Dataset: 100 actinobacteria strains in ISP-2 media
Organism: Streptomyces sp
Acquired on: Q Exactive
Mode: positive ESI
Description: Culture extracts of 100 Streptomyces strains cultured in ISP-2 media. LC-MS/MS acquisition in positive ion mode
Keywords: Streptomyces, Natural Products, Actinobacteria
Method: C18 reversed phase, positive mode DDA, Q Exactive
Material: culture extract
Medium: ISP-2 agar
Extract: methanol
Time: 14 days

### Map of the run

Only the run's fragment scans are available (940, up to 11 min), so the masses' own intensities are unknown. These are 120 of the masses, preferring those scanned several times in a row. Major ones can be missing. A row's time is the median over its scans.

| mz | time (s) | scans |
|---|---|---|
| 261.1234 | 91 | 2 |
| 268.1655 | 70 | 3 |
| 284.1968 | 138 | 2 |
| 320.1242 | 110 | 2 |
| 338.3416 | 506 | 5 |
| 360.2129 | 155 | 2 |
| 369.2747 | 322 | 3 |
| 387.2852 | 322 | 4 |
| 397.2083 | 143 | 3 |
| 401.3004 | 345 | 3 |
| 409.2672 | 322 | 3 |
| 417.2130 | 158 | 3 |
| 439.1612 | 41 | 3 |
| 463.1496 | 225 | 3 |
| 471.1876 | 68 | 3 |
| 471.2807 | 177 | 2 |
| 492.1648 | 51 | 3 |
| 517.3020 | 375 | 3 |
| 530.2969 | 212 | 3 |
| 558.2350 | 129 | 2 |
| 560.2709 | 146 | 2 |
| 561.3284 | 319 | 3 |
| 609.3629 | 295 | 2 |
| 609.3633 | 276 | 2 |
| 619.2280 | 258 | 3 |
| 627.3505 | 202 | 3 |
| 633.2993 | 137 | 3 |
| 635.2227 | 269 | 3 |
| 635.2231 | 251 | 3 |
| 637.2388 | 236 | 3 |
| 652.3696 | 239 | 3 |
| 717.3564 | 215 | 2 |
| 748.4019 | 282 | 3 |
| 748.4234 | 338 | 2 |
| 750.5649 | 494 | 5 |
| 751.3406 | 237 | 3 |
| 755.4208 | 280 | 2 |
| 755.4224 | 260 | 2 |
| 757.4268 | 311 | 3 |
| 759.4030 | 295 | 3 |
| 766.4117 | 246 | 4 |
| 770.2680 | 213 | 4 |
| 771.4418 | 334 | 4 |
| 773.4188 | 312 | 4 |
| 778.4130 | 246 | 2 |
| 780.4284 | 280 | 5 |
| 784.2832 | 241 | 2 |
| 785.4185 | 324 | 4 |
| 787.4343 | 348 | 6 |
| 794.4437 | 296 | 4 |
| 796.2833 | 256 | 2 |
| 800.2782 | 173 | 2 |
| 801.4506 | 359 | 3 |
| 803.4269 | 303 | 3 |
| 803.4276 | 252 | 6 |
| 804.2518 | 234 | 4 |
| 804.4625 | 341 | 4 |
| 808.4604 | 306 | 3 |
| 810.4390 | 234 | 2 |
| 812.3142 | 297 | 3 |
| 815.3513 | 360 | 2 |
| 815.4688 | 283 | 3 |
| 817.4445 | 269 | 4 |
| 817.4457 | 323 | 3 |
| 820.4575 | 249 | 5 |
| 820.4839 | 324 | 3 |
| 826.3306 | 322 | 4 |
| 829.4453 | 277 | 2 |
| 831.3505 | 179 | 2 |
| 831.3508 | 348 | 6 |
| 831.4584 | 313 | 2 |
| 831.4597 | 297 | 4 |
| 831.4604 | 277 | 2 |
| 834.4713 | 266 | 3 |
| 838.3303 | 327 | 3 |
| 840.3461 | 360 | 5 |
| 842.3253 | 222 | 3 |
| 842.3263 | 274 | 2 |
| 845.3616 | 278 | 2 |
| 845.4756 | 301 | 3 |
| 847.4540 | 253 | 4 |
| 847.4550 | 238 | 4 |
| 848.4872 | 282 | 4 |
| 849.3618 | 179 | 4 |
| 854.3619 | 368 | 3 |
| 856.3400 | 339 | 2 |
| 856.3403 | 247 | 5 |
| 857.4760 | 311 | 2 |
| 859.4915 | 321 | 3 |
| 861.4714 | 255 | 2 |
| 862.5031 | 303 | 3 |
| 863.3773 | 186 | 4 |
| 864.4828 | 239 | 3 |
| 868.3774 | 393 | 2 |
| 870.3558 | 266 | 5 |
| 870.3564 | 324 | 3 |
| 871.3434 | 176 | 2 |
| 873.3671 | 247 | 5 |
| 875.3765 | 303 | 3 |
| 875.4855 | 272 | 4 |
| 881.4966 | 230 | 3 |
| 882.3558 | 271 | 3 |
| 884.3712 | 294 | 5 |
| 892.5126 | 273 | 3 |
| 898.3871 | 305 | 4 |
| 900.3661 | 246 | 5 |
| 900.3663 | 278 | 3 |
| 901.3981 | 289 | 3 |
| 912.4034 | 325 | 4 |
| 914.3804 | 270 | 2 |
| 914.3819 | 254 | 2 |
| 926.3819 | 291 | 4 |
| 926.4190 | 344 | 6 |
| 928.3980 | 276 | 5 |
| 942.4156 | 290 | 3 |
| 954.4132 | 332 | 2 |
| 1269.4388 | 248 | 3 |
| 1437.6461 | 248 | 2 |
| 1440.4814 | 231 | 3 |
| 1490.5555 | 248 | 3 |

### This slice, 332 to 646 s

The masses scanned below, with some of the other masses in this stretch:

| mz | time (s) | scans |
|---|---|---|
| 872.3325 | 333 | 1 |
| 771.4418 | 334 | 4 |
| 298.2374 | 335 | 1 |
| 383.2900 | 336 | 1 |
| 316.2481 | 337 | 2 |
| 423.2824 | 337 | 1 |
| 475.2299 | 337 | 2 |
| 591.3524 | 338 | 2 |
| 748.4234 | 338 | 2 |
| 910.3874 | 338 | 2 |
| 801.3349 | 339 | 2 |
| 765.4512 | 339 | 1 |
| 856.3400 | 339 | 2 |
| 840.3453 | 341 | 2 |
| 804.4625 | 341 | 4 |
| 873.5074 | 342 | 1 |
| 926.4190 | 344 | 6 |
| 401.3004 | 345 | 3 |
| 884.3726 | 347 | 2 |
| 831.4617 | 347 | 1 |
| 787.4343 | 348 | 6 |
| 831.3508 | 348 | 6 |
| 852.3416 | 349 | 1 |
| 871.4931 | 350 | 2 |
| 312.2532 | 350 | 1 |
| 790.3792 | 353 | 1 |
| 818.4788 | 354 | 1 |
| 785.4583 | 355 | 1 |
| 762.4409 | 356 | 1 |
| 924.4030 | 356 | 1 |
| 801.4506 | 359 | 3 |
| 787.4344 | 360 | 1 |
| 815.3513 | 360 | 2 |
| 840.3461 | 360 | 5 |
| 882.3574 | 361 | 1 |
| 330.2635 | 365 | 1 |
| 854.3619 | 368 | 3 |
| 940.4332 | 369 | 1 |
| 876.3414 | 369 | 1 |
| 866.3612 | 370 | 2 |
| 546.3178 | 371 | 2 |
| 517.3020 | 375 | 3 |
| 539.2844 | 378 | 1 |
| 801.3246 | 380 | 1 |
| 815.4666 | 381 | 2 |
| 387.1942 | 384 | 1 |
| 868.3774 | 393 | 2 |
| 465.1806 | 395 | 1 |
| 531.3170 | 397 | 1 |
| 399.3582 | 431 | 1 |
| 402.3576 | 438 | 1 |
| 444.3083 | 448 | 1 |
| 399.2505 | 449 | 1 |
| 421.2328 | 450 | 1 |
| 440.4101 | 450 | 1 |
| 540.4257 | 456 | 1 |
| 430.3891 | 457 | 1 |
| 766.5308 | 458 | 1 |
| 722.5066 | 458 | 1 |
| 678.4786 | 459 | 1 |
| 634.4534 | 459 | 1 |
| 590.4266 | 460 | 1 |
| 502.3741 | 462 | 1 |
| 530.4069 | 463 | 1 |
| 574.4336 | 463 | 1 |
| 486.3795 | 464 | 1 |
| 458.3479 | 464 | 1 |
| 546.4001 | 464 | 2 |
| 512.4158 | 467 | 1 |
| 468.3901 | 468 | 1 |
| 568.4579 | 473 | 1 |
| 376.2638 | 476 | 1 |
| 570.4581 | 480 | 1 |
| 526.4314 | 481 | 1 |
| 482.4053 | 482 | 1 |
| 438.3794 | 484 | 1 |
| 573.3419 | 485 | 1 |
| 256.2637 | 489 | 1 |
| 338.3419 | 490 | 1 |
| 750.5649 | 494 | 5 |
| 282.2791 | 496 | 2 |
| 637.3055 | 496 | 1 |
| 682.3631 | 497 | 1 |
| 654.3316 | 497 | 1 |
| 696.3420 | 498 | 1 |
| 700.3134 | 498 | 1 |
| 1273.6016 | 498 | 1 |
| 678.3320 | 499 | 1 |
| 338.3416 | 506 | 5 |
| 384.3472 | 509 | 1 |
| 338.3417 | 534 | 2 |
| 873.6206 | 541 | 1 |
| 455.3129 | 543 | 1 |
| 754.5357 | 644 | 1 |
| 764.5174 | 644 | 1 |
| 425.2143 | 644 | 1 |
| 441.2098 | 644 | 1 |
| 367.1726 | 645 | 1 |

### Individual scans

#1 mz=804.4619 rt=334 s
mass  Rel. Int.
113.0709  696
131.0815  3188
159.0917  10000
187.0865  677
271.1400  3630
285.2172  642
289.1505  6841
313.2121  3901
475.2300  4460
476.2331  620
Best ion formula, uncertain: C38H62N9O10+. This ion alone may not settle the call.
Fragment ions: 113.0709 = C5H9N2O+; 131.0815 = C5H11N2O2+; 159.0917 = C10H11N2+; 187.0865 = C11H11N2O+; 285.2172 = C15H29N2O3+

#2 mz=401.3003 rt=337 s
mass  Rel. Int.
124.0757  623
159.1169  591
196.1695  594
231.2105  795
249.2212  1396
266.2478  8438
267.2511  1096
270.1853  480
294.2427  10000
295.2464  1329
Likely formula C21H40N2O5 ([M+H]+, ion C21H41N2O5+).
Fragment ions: 124.0757 = C7H10NO+; 159.1169 = C12H15+; 196.1695 = C12H22NO+; 249.2212 = C17H29O+ (loss of C4H12N2O4); 266.2478 = C17H32NO+ (loss of C4H9NO4); 270.1853 = C18H24NO+; 294.2427 = C18H32NO2+ (loss of C3H9NO3)

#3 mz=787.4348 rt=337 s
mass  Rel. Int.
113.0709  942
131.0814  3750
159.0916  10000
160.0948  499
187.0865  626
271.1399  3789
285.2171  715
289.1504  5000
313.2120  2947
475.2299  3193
Likely formula C38H58N8O10 ([M+H]+, ion C38H59N8O10+).
Fragment ions: 113.0709 = C5H9N2O+; 131.0814 = C5H11N2O2+; 159.0916 = C10H11N2+; 187.0865 = C11H11N2O+; 285.2171 = C15H29N2O3+

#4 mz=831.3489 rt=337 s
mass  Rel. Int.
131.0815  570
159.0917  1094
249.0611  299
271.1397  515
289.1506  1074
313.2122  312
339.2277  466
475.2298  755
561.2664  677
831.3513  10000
Small ions: 159.0917 C10H11N2+, 131.0815 C5H11N2O2+. No confident formula. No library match.

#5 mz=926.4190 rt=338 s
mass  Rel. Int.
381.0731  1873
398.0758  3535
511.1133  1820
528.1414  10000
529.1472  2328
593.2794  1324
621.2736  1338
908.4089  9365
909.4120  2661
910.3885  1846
Neutral losses: H2O to 908.4089. No confident formula. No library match.

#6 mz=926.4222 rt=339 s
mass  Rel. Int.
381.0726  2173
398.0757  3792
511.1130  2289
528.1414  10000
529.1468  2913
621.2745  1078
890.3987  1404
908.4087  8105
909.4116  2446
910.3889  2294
Neutral losses: H2O to 908.4087, 2 H2O to 890.3987. No confident formula. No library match.

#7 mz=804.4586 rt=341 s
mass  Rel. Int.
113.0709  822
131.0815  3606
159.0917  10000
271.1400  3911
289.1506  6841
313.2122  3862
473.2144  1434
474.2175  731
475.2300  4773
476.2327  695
Small ions: 159.0917 C10H11N2+, 131.0815 C5H11N2O2+, 113.0709 C5H9N2O+. No confident formula. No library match.

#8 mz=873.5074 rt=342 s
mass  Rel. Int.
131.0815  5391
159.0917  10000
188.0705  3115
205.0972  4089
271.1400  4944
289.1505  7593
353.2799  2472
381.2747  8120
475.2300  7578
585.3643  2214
Small ions: 159.0917 C10H11N2+, 131.0815 C5H11N2O2+. No confident formula. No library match.

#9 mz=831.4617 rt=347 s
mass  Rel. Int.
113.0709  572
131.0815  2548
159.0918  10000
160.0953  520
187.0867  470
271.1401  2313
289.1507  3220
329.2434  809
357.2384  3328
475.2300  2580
Small ions: 159.0918 C10H11N2+, 131.0815 C5H11N2O2+, 113.0709 C5H9N2O+. No confident formula. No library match.

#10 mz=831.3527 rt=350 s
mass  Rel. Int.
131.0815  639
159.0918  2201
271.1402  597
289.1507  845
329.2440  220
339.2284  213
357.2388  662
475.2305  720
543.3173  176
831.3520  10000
Small ions: 159.0918 C10H11N2+, 131.0815 C5H11N2O2+. No confident formula. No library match.

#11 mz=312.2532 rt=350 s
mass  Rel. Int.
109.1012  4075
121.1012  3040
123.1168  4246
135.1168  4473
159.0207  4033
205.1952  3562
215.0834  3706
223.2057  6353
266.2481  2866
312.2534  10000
Composition C18H34NO3+; not identified further.
Fragment ions: 109.1012 = C8H13+; 121.1012 = C9H13+ (loss of C9H21NO3); 123.1168 = C9H15+ (loss of C9H19NO3); 135.1168 = C10H15+ (loss of C8H19NO3); 205.1952 = C15H25+ (loss of C3H9NO3); 223.2057 = C15H27O+ (loss of C3H7NO2); 266.2481 = C17H32NO+ (loss of CH2O2); 312.2534 = precursor

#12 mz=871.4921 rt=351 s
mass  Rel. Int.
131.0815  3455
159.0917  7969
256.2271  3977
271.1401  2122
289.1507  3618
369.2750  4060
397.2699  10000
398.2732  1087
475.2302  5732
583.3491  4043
Small ions: 159.0917 C10H11N2+, 131.0815 C5H11N2O2+. No confident formula. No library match.

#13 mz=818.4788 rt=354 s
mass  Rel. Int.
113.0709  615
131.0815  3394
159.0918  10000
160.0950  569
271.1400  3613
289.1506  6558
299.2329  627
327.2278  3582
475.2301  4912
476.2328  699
Small ions: 159.0918 C10H11N2+, 131.0815 C5H11N2O2+, 113.0709 C5H9N2O+. No confident formula. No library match.

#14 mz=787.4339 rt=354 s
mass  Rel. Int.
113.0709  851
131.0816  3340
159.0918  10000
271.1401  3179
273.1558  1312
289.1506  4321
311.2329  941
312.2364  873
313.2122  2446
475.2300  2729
Likely formula C38H58N8O10 ([M+H]+, ion C38H59N8O10+). Likely class: Carboxylic acids and derivatives.
Fragment ions: 113.0709 = C5H9N2O+; 131.0816 = C5H11N2O2+; 159.0918 = C10H11N2+; 311.2329 = C17H31N2O3+; 312.2364 = C10H30N7O4+

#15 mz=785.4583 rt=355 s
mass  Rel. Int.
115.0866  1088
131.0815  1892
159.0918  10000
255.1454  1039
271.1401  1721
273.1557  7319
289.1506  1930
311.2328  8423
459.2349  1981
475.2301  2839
Small ions: 159.0918 C10H11N2+, 131.0815 C5H11N2O2+, 115.0866 C5H11N2O+. No confident formula. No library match.

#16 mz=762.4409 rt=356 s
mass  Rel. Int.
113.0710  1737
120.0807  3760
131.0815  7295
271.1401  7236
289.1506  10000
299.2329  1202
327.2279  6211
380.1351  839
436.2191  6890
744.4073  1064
Small ions: 131.0815 C5H11N2O2+, 120.0807 C8H10N+, 113.0710 C5H9N2O+. No confident formula. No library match.

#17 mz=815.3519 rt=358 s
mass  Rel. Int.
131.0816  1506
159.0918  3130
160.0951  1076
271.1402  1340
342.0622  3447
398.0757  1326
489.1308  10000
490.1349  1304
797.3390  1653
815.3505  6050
Neutral losses: H2O to 797.3390. Small ions: 159.0918 C10H11N2+, 131.0816 C5H11N2O2+. No confident formula. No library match.

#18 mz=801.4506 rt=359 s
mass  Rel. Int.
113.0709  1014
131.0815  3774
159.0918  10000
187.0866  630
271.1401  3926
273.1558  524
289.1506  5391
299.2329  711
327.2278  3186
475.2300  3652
Small ions: 159.0918 C10H11N2+, 131.0815 C5H11N2O2+, 113.0709 C5H9N2O+. No confident formula. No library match.

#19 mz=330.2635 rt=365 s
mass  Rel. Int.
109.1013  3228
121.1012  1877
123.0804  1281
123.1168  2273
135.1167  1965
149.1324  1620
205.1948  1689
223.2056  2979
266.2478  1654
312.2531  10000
Composition C18H36NO4+; not identified further.
Fragment ions: 109.1013 = C8H13+; 121.1012 = C9H13+; 123.0804 = C8H11O+; 123.1168 = C9H15+; 135.1167 = C10H15+; 149.1324 = C11H17+; 205.1948 = C15H25+; 223.2056 = C15H27O+ (loss of C3H9NO3); 266.2478 = C17H32NO+ (loss of CH2O2 + H2O); 312.2531 = C18H34NO3+ (loss of H2O)

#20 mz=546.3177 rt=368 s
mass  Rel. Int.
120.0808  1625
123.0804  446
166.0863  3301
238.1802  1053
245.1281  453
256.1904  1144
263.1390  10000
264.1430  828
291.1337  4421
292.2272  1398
Likely formula C29H43N3O7 ([M+H]+, ion C29H44N3O7+).
Fragment ions: 120.0808 = C8H10N+; 123.0804 = C8H11O+; 166.0863 = C9H12NO2+; 238.1802 = C14H24NO2+; 245.1281 = C14H17N2O2+; 256.1904 = C14H26NO3+; 263.1390 = C14H19N2O3+; 291.1337 = C15H19N2O4+; 292.2272 = C18H30NO2+

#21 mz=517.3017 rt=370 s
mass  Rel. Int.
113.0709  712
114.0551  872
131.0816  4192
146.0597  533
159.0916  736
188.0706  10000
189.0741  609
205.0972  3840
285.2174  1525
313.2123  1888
Likely formula C27H40N4O6 ([M+H]+, ion C27H41N4O6+).
Fragment ions: 113.0709 = C5H9N2O+; 114.0551 = C5H8NO2+; 131.0816 = C5H11N2O2+; 146.0597 = C9H8NO+; 159.0916 = C10H11N2+; 188.0706 = C11H10NO2+; 205.0972 = C11H13N2O2+; 285.2174 = C15H29N2O3+; 313.2123 = C16H29N2O4+

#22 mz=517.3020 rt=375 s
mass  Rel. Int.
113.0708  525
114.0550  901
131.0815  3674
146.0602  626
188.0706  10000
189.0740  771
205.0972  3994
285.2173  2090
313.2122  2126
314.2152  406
Likely formula C27H40N4O6 ([M+H]+, ion C27H41N4O6+).
Fragment ions: 113.0708 = C5H9N2O+; 114.0550 = C5H8NO2+; 131.0815 = C5H11N2O2+; 146.0602 = C9H8NO+; 188.0706 = C11H10NO2+; 205.0972 = C11H13N2O2+; 285.2173 = C15H29N2O3+; 313.2122 = C16H29N2O4+

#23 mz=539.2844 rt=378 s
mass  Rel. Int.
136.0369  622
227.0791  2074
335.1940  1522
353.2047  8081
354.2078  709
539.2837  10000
Elutes with scan 21, and the two masses fit one molecule, C27H40N4O6, as [M+H]+ there and [M+Na]+ here. That would make the ion C27H40N4NaO6+.
Fragment ions: 136.0369 = C5H7NNaO2+; 227.0791 = C11H12N2NaO2+; 353.2047 = C16H30N2NaO5+ (loss of C11H10N2O); 539.2837 = precursor

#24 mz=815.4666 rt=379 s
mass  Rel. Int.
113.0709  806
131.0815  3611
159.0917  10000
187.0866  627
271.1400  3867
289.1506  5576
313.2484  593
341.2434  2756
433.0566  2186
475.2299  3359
Small ions: 159.0917 C10H11N2+, 131.0815 C5H11N2O2+, 113.0709 C5H9N2O+. No confident formula. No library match.

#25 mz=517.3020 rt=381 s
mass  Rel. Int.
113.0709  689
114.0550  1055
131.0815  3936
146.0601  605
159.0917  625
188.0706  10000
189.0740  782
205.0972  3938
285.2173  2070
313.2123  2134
Likely formula C27H40N4O6 ([M+H]+, ion C27H41N4O6+).
Fragment ions: 113.0709 = C5H9N2O+; 114.0550 = C5H8NO2+; 131.0815 = C5H11N2O2+; 146.0601 = C9H8NO+; 159.0917 = C10H11N2+; 188.0706 = C11H10NO2+; 205.0972 = C11H13N2O2+; 285.2173 = C15H29N2O3+; 313.2123 = C16H29N2O4+

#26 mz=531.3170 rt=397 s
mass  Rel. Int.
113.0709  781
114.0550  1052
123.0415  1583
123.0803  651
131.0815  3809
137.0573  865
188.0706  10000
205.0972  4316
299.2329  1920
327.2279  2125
Best ion formula, uncertain: C28H43N4O6+.
Fragment ions: 113.0709 = C5H9N2O+; 114.0550 = C5H8NO2+; 123.0803 = C8H11O+; 131.0815 = C5H11N2O2+; 188.0706 = C11H10NO2+; 205.0972 = C11H13N2O2+; 299.2329 = C16H31N2O3+; 327.2279 = C17H31N2O4+

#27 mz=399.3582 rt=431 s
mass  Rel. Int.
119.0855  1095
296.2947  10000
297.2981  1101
Likely formula C23H46N2O3 ([M+H]+, ion C23H47N2O3+).
Fragment ions: 119.0855 = C9H11+; 296.2947 = C19H38NO+ (loss of C4H9NO2)
Candidates for C23H46N2O3 [M+H]+, with the chance of each: pendecamaine, CCCCCCCCCCCCCCCC(=O)NCCC[N+](C)(C)CC(=O)[O-], p=48%; other, p=52%

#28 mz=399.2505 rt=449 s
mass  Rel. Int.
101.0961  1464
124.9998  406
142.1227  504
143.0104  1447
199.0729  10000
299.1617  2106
Level 2: Tri(butoxyethyl)phosphate | C18H39O7P | [M+H]+ | CCCCOCCOP(=O)(OCCOCCCC)OCCOCCCC.
Fragment ions: 124.9998 = C2H6O4P+; 143.0104 = C2H8O5P+; 199.0729 = C6H16O5P+; 299.1617 = C12H28O6P+ (piece *OP(=O)(OCCOCCCC)OCCOCCCC)

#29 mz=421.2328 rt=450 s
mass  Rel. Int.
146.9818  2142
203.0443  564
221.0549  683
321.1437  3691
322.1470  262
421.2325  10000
Comes out with scan 28, and the two masses fit one molecule, C18H39O7P, as [M+H]+ there and [M+Na]+ here. The ion is then C18H39NaO7P+.
Fragment ions: 146.9818 = C2H5NaO4P+; 203.0443 = C6H13NaO4P+; 221.0549 = C6H15NaO5P+; 321.1437 = C12H27NaO6P+ (loss of C6H12O); 421.2325 = precursor
Candidates for C18H39O7P [M+Na]+, with the chance of each: Tri(butoxyethyl)phosphate, CCCCOCCOP(=O)(OCCOCCCC)OCCOCCCC, p=17%; other, p=83%

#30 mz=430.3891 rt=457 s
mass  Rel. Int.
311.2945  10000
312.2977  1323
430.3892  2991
Tentatively bis(2-hydroxyethyl)-methyl-(2-octadecanoyloxyethyl)azanium, CCCCCCCCCCCCCCCCCC(=O)OCC[N+](C)(CCO)CCO or a related isomer (C25H52NO4, [M]+).
Fragment ions: 311.2945 = C20H39O2+ (loss of C5H13NO2); 430.3892 = precursor

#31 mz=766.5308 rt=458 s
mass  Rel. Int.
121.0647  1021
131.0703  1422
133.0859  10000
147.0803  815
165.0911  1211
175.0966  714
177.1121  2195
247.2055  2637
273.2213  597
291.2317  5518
Tentatively CCCCCCCCCc1ccc(OCCOCCOCCOCCOCCOCCOCCOCCOCCOCCOCCOCCO)cc1 or a related isomer (C39H72O13, [M+NH4]+).
Fragment ions: 121.0647 = C8H9O+; 131.0703 = C6H11O3+; 133.0859 = C6H13O3+; 147.0803 = C10H11O+; 165.0911 = C10H13O2+; 175.0966 = C8H15O4+; 177.1121 = C8H17O4+; 247.2055 = C17H27O+; 273.2213 = C19H29O+; 291.2317 = C19H31O2+
Candidates for C39H72O13 [M+NH4]+, with the chance of each: CCCCCCCCCc1ccc(OCCOCCOCCOCCOCCOCCOCCOCCOCCOCCOCCOCCO)cc1, p=36%; CCC(C)CCC(CC)c1ccc(OCCOCCOCCOCCOCCOCCOCCOCCOCCOCCOCCOCCO)cc1, p=4%; CCCCCCC(C)(C)c1ccc(OCCOCCOCCOCCOCCOCCOCCOCCOCCOCCOCCOCCO)cc1, p=3%; other, p=57%

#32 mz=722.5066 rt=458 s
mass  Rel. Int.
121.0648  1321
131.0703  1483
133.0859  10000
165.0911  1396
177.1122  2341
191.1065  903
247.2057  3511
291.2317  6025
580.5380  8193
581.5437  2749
Tentatively CCCCCCCCCc1ccc(OCCOCCOCCOCCOCCOCCOCCOCCOCCOCCOCCO)cc1 or a related isomer (C37H68O12, [M+NH4]+).
Fragment ions: 121.0648 = C8H9O+; 131.0703 = C6H11O3+; 133.0859 = C6H13O3+; 165.0911 = C10H13O2+; 177.1122 = C8H17O4+; 191.1065 = C12H15O2+; 247.2057 = C17H27O+; 291.2317 = C19H31O2+
Candidates for C37H68O12 [M+NH4]+, with the chance of each: CCCCCCCCCc1ccc(OCCOCCOCCOCCOCCOCCOCCOCCOCCOCCOCCO)cc1, p=39%; CCCCCCC(C)(C)c1ccc(OCCOCCOCCOCCOCCOCCOCCOCCOCCOCCOCCO)cc1, p=5%; CCC(C)CCC(CC)c1ccc(OCCOCCOCCOCCOCCOCCOCCOCCOCCOCCOCCO)cc1, p=5%; CCCCCC(C)(CC)c1ccc(OCCOCCOCCOCCOCCOCCOCCOCCOCCOCCOCCO)cc1, p=4%; other, p=47%

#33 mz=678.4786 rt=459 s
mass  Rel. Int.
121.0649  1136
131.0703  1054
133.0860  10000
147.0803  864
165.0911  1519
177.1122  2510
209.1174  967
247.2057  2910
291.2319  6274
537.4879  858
Composition C35H68NO11+; not identified further.
Fragment ions: 121.0649 = C8H9O+; 131.0703 = C6H11O3+; 133.0860 = C6H13O3+; 147.0803 = C10H11O+; 165.0911 = C10H13O2+; 177.1122 = C8H17O4+; 209.1174 = C12H17O3+; 247.2057 = C17H27O+; 291.2319 = C19H31O2+; 537.4879 = C34H65O4+ (loss of CH3NO7)

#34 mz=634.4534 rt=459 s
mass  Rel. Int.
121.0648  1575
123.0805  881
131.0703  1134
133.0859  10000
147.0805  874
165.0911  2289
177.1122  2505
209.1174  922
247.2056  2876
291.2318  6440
[M+NH4]+ of C33H60O10; best candidate, uncertain: Nonoxynol-9, CCCCCCCCCc1ccc(OCCOCCOCCOCCOCCOCCOCCOCCOCCO)cc1.
Fragment ions: 121.0648 = C8H9O+; 123.0805 = C8H11O+; 131.0703 = C6H11O3+; 133.0859 = C6H13O3+; 147.0805 = C10H11O+; 165.0911 = C10H13O2+; 177.1122 = C8H17O4+; 209.1174 = C12H17O3+; 247.2056 = C17H27O+; 291.2318 = C19H31O2+
Candidates for C33H60O10 [M+NH4]+, with the chance of each: Nonoxynol-9, CCCCCCCCCc1ccc(OCCOCCOCCOCCOCCOCCOCCOCCOCCO)cc1, p=65%; CCC(C)CC(C)(CC)c1ccc(OCCOCCOCCOCCOCCOCCOCCOCCOCCO)cc1, p=6%; CCC(C)CCC(CC)c1ccc(OCCOCCOCCOCCOCCOCCOCCOCCOCCO)cc1, p=5%; CCCCCCC(C)(C)c1ccc(OCCOCCOCCOCCOCCOCCOCCOCCOCCO)cc1, p=4%; other, p=20%

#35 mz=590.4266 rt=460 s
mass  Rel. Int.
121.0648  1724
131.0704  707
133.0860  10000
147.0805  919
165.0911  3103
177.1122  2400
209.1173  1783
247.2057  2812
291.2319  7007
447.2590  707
Tentatively CCCCCCCCCc1ccc(OCCOCCOCCOCCOCCOCCOCCOCCO)cc1 or a related isomer (C31H56O9, [M+NH4]+).
Fragment ions: 121.0648 = C8H9O+; 131.0704 = C6H11O3+; 147.0805 = C10H11O+; 165.0911 = C10H13O2+; 209.1173 = C12H17O3+; 247.2057 = C17H27O+; 291.2319 = C19H31O2+; 447.2590 = C22H39O9+ (loss of C9H21N)
Candidates for C31H56O9 [M+NH4]+, with the chance of each: CCCCCCCCCc1ccc(OCCOCCOCCOCCOCCOCCOCCOCCO)cc1, p=32%; CCCCCCC(C)(C)c1ccc(OCCOCCOCCOCCOCCOCCOCCOCCO)cc1, p=6%; CCC(C)CCC(CC)c1ccc(OCCOCCOCCOCCOCCOCCOCCOCCO)cc1, p=4%; CCCCC(CCCC)c1ccc(OCCOCCOCCOCCOCCOCCOCCOCCO)cc1, p=4%; CCCCCC(C)(CC)c1ccc(OCCOCCOCCOCCOCCOCCOCCOCCO)cc1, p=3%; other, p=51%

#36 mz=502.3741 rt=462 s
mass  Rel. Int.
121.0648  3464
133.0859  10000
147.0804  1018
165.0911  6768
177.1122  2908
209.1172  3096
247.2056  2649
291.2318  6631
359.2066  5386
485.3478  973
Tentatively CCCCCCCCCc1ccc(OCCOCCOCCOCCOCCOCCO)cc1 or a related isomer (C27H48O7, [M+NH4]+).
Fragment ions: 121.0648 = C8H9O+; 147.0804 = C10H11O+; 165.0911 = C10H13O2+; 209.1172 = C12H17O3+; 247.2056 = C17H27O+; 359.2066 = C18H31O7+ (loss of C9H21N); 485.3478 = C27H49O7+ (loss of NH3)
Candidates for C27H48O7 [M+NH4]+, with the chance of each: CCCCCCCCCc1ccc(OCCOCCOCCOCCOCCOCCO)cc1, p=37%; CCCCCCC(C)(C)c1ccc(OCCOCCOCCOCCOCCOCCO)cc1, p=29%; CCC(C)CCC(CC)c1ccc(OCCOCCOCCOCCOCCOCCO)cc1, p=4%; other, p=30%

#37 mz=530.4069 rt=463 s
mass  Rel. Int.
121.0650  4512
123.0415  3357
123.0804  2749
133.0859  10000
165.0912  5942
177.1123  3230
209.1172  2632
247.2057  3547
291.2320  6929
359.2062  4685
Small ions: 121.0650 C8H9O+. No confident formula. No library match.

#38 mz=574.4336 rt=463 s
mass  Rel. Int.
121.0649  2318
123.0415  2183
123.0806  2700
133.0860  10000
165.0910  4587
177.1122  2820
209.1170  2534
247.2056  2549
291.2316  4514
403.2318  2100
Best ion formula, uncertain: C31H60NO8+. The call may need more than this one scan.
Fragment ions: 121.0649 = C8H9O+; 123.0806 = C8H11O+; 165.0910 = C10H13O2+; 209.1170 = C12H17O3+; 247.2056 = C17H27O+; 291.2316 = C19H31O2+; 403.2318 = C20H35O8+ (loss of C11H25N)

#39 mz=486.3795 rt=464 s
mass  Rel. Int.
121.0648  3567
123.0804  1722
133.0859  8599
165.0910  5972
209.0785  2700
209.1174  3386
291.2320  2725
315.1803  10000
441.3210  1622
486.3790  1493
Best ion formula, uncertain: C27H52NO6+.
Fragment ions: 121.0648 = C8H9O+; 123.0804 = C8H11O+; 165.0910 = C10H13O2+; 209.1174 = C12H17O3+; 315.1803 = C16H27O6+ (loss of C11H25N); 441.3210 = C25H45O6+ (loss of C2H7N); 486.3790 = precursor

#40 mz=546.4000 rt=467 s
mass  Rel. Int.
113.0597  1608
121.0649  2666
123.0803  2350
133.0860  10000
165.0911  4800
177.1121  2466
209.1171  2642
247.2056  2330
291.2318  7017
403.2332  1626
Tentatively CCCCCCCCCc1ccc(OCCOCCOCCOCCOCCOCCOCCO)cc1 or a related isomer (C29H52O8, [M+NH4]+).
Fragment ions: 113.0597 = C6H9O2+; 121.0649 = C8H9O+; 123.0803 = C8H11O+; 165.0911 = C10H13O2+; 209.1171 = C12H17O3+; 247.2056 = C17H27O+; 291.2318 = C19H31O2+; 403.2332 = C20H35O8+ (loss of C9H21N)
Candidates for C29H52O8 [M+NH4]+, with the chance of each: CCCCCCCCCc1ccc(OCCOCCOCCOCCOCCOCCOCCO)cc1, p=21%; CCCCCCC(C)(C)c1ccc(OCCOCCOCCOCCOCCOCCOCCO)cc1, p=17%; other, p=62%

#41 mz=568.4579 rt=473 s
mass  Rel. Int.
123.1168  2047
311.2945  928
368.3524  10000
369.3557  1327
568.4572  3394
Likely formula C33H61NO6 ([M+H]+, ion C33H62NO6+).
Fragment ions: 123.1168 = C9H15+; 311.2945 = C20H39O2+; 368.3524 = C23H46NO2+; 568.4572 = precursor
Candidates for C33H61NO6 [M+H]+, with the chance of each: CCCCCCCCCCCCCCCCCC(=O)OCCN1C(C)(C)CC(OC(=O)CCC(=O)O)CC1(C)C (in silico), p=21%; other, p=79%

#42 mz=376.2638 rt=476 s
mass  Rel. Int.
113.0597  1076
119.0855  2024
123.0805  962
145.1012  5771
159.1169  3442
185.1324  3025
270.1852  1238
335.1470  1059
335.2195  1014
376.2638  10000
Best ion formula, uncertain: C26H34NO+. A better scan would help confirm this.
Fragment ions: 119.0855 = C9H11+; 123.0805 = C8H11O+; 145.1012 = C11H13+; 159.1169 = C12H15+; 185.1324 = C14H17+ (loss of C12H17NO); 270.1852 = C18H24NO+ (loss of C8H10); 376.2638 = precursor
Candidates for C26H33NO [M+H]+, with the chance of each: CCCCCC=CCC=CCCCc1c(C)c(O)cc2c1[nH]c1ccccc12 (in silico), p=11%; other, p=89%

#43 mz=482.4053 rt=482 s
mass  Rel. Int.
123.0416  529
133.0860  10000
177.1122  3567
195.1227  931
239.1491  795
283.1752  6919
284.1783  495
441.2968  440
Likely formula C25H52O7 ([M+NH4]+, ion C25H56NO7+).
Fragment ions: 195.1227 = C8H19O5+; 239.1491 = C10H23O6+; 283.1752 = C12H27O7+ (loss of C13H29N)
Candidates for C25H52O7 [M+NH4]+, with the chance of each: CCCCCCCCCCCCCOCCOCCOCCOCCOCCOCCO, p=24%; CCCCCCCCCCCC(C)OCCOCCOCCOCCOCCOCCO (in silico), p=8%; other, p=68%

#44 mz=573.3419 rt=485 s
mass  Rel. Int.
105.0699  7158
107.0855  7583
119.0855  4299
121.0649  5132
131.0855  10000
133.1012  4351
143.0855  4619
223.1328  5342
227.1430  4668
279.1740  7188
Best ion formula, uncertain: C33H49O8+.
Fragment ions: 105.0699 = C8H9+; 107.0855 = C8H11+; 119.0855 = C9H11+; 121.0649 = C8H9O+; 131.0855 = C10H11+; 133.1012 = C10H13+; 143.0855 = C11H11+; 223.1328 = C13H19O3+; 227.1430 = C16H19O+; 279.1740 = C20H23O+

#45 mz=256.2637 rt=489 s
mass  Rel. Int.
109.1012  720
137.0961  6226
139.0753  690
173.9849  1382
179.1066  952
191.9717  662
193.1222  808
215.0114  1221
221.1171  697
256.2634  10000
Best ion formula, uncertain: C16H34NO+. The call may need more than this one scan.

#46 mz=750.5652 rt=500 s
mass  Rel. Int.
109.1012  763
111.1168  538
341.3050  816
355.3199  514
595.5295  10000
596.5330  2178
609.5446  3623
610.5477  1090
Best ion formula, uncertain: C40H81NO9P+. Likely class: Glycerophospholipids.
Fragment ions: 109.1012 = C8H13+; 111.1168 = C8H15+; 341.3050 = C21H41O3+; 355.3199 = C22H43O3+; 595.5295 = C37H71O5+ (loss of C3H10NO4P); 609.5446 = C38H73O5+ (loss of C2H8NO4P)

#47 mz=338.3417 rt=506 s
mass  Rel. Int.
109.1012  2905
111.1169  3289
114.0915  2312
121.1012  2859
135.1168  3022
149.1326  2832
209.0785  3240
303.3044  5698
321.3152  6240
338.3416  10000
C22H43NO, [M+H]+: FA 22:1 amide or an isomer (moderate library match).
Fragment ions: 109.1012 = C8H13+; 111.1169 = C8H15+; 114.0915 = C6H12NO+; 121.1012 = C9H13+; 135.1168 = C10H15+; 149.1326 = C11H17+; 303.3044 = C22H39+ (loss of H2O + NH3); 321.3152 = C22H41O+ (loss of NH3); 338.3416 = precursor

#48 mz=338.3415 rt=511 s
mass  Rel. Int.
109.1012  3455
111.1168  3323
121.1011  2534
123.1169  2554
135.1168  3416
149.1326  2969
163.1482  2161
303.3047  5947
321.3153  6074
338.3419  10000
Level 3: C22H43NO | [M+H]+ | FA 22:1 amide or isomer.
Fragment ions: 109.1012 = C8H13+; 111.1168 = C8H15+; 121.1011 = C9H13+; 123.1169 = C9H15+; 135.1168 = C10H15+; 149.1326 = C11H17+; 163.1482 = C12H19+; 303.3047 = C22H39+ (loss of H2O + NH3); 321.3153 = C22H41O+ (loss of NH3); 338.3419 = precursor

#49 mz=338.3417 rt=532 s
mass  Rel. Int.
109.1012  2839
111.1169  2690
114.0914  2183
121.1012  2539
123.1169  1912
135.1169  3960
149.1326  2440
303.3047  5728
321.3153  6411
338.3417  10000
C22H43NO, seen as [M+H]+: FA 22:1 amide. The chain is known only by its carbons and double bonds.
Fragment ions: 109.1012 = C8H13+; 111.1169 = C8H15+; 114.0914 = C6H12NO+; 121.1012 = C9H13+; 123.1169 = C9H15+; 135.1169 = C10H15+; 149.1326 = C11H17+; 303.3047 = C22H39+ (loss of H2O + NH3); 321.3153 = C22H41O+ (loss of NH3); 338.3417 = precursor

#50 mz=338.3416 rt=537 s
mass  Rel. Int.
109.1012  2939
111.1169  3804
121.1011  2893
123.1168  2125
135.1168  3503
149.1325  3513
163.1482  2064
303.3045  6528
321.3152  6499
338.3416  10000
Likely formula C22H43NO ([M+H]+, ion C22H44NO+).
Fragment ions: 109.1012 = C8H13+; 111.1169 = C8H15+; 121.1011 = C9H13+; 123.1168 = C9H15+; 135.1168 = C10H15+; 149.1325 = C11H17+; 163.1482 = C12H19+; 303.3045 = C22H39+ (loss of H2O + NH3); 321.3152 = C22H41O+ (loss of NH3); 338.3416 = precursor

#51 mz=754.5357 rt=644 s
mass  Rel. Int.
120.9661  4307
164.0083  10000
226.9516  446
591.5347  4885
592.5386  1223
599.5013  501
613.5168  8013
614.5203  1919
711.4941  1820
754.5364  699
Likely formula C40H78NO8P ([M+Na]+, ion C40H78NNaO8P+). Likely class: Glycerophospholipids.
Fragment ions: 164.0083 = C2H8NNaO4P+; 613.5168 = C38H70NaO4+ (loss of C2H8NO4P); 711.4941 = C38H73NaO8P+ (loss of C2H5N); 754.5364 = precursor

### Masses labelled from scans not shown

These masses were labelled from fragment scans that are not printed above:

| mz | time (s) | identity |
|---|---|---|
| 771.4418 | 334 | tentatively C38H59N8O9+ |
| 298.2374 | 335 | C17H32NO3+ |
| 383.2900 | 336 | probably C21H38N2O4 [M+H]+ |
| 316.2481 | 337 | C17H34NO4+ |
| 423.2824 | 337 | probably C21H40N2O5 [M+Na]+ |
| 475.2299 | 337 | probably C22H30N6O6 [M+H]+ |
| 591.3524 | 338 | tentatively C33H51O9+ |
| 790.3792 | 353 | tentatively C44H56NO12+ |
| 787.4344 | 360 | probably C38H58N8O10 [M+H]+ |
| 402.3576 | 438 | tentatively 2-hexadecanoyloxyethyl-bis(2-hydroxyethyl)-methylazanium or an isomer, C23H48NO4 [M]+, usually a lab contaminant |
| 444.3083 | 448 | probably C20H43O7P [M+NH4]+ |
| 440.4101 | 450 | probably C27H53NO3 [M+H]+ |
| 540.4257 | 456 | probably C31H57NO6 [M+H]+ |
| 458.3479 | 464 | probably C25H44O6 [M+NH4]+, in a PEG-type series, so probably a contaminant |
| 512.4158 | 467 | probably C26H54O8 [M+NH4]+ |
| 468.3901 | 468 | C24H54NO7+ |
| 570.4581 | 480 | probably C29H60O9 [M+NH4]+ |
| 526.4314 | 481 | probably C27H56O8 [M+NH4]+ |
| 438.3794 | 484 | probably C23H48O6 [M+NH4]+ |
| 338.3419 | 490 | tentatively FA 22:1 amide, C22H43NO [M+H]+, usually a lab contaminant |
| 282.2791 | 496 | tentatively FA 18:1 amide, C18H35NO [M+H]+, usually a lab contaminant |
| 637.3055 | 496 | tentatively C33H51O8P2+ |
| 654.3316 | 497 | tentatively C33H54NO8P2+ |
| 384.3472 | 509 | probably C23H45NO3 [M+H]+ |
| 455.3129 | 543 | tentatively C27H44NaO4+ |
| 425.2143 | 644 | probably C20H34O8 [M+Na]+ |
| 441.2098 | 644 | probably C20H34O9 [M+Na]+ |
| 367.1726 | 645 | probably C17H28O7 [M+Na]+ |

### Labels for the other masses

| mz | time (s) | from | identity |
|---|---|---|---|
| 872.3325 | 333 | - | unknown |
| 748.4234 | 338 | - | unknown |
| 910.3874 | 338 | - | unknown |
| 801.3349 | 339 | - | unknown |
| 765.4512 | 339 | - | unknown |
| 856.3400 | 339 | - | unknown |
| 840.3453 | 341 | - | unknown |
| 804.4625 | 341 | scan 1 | tentatively C38H62N9O10+ |
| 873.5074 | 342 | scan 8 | unknown |
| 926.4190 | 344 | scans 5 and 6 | unknown |
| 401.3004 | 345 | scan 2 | probably C21H40N2O5 [M+H]+ |
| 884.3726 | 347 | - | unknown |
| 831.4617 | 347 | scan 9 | unknown |
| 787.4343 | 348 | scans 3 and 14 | probably C38H58N8O10 [M+H]+ |
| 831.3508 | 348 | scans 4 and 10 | unknown |
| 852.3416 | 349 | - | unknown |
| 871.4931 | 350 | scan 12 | unknown |
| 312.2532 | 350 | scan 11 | C18H34NO3+ |
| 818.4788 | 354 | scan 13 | unknown |
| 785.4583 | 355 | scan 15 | unknown |
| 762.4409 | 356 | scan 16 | unknown |
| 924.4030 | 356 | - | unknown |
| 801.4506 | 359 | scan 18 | unknown |
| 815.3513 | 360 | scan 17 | unknown |
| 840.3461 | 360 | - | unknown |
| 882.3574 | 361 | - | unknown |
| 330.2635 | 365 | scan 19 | C18H36NO4+ |
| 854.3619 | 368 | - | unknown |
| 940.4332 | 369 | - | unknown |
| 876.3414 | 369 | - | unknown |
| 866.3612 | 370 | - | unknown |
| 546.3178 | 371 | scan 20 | probably C29H43N3O7 [M+H]+ |
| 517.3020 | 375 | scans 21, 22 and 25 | probably C27H40N4O6 [M+H]+ |
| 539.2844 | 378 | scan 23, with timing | probably [M+Na]+ of the molecule that gives 517.3020 (C27H40N4O6) |
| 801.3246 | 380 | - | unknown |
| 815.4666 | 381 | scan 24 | unknown |
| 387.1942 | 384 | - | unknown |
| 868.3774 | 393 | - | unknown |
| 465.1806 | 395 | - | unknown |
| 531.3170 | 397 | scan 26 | tentatively C28H43N4O6+ |
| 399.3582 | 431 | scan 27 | probably C23H46N2O3 [M+H]+ |
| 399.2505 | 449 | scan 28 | putatively Tri(butoxyethyl)phosphate, C18H39O7P [M+H]+, usually a lab contaminant |
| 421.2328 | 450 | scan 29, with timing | probably [M+Na]+ of the molecule that gives 399.2505 (putatively Tri(butoxyethyl)phosphate), usually a lab contaminant |
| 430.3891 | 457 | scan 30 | tentatively bis(2-hydroxyethyl)-methyl-(2-octadecanoyloxyethyl)azanium or an isomer, C25H52NO4 [M]+, usually a lab contaminant |
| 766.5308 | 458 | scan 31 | tentatively CCCCCCCCCc1ccc(OCCOCCOCCOCCOCCOCCOCCOCCOCCOCCOCCOCCO)cc1 or an isomer, C39H72O13 [M+NH4]+, usually a lab contaminant |
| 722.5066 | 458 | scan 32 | tentatively CCCCCCCCCc1ccc(OCCOCCOCCOCCOCCOCCOCCOCCOCCOCCOCCO)cc1 or an isomer, C37H68O12 [M+NH4]+, usually a lab contaminant |
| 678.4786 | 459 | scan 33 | C35H68NO11+, in a PEG-type series, so probably a contaminant |
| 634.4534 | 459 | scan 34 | tentatively Nonoxynol-9, C33H60O10 [M+NH4]+, usually a lab contaminant |
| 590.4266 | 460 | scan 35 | tentatively CCCCCCCCCc1ccc(OCCOCCOCCOCCOCCOCCOCCOCCO)cc1 or an isomer, C31H56O9 [M+NH4]+, usually a lab contaminant |
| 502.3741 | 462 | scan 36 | tentatively CCCCCCCCCc1ccc(OCCOCCOCCOCCOCCOCCO)cc1 or an isomer, C27H48O7 [M+NH4]+, usually a lab contaminant |
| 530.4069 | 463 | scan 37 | unknown |
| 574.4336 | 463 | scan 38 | tentatively C31H60NO8+ |
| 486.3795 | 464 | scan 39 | tentatively C27H52NO6+ |
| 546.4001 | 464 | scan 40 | tentatively CCCCCCCCCc1ccc(OCCOCCOCCOCCOCCOCCOCCO)cc1 or an isomer, C29H52O8 [M+NH4]+, usually a lab contaminant |
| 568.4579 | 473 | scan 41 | probably C33H61NO6 [M+H]+ |
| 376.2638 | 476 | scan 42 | tentatively C26H34NO+ |
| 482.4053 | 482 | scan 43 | probably C25H52O7 [M+NH4]+ |
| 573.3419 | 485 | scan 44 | tentatively C33H49O8+ |
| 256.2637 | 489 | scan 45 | tentatively C16H34NO+ |
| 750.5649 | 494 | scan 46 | tentatively C40H81NO9P+ |
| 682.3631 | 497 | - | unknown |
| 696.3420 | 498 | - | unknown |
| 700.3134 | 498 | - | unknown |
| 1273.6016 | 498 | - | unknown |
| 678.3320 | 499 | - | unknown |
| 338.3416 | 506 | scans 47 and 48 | tentatively FA 22:1 amide or an isomer, C22H43NO [M+H]+, usually a lab contaminant |
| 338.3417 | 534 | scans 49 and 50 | putatively FA 22:1 amide, C22H43NO [M+H]+, usually a lab contaminant |
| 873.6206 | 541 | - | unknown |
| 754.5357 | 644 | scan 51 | probably C40H78NO8P [M+Na]+ |
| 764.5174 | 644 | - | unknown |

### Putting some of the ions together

- At 375 s, 2 masses probably come from one molecule, C27H40N4O6: 517.3020 [M+H]+ and 539.2844 [M+Na]+.
- At 449 s, 2 masses probably come from one molecule, putatively Tri(butoxyethyl)phosphate (C18H39O7P), usually a lab contaminant: 399.2505 [M+H]+ and 421.2328 [M+Na]+.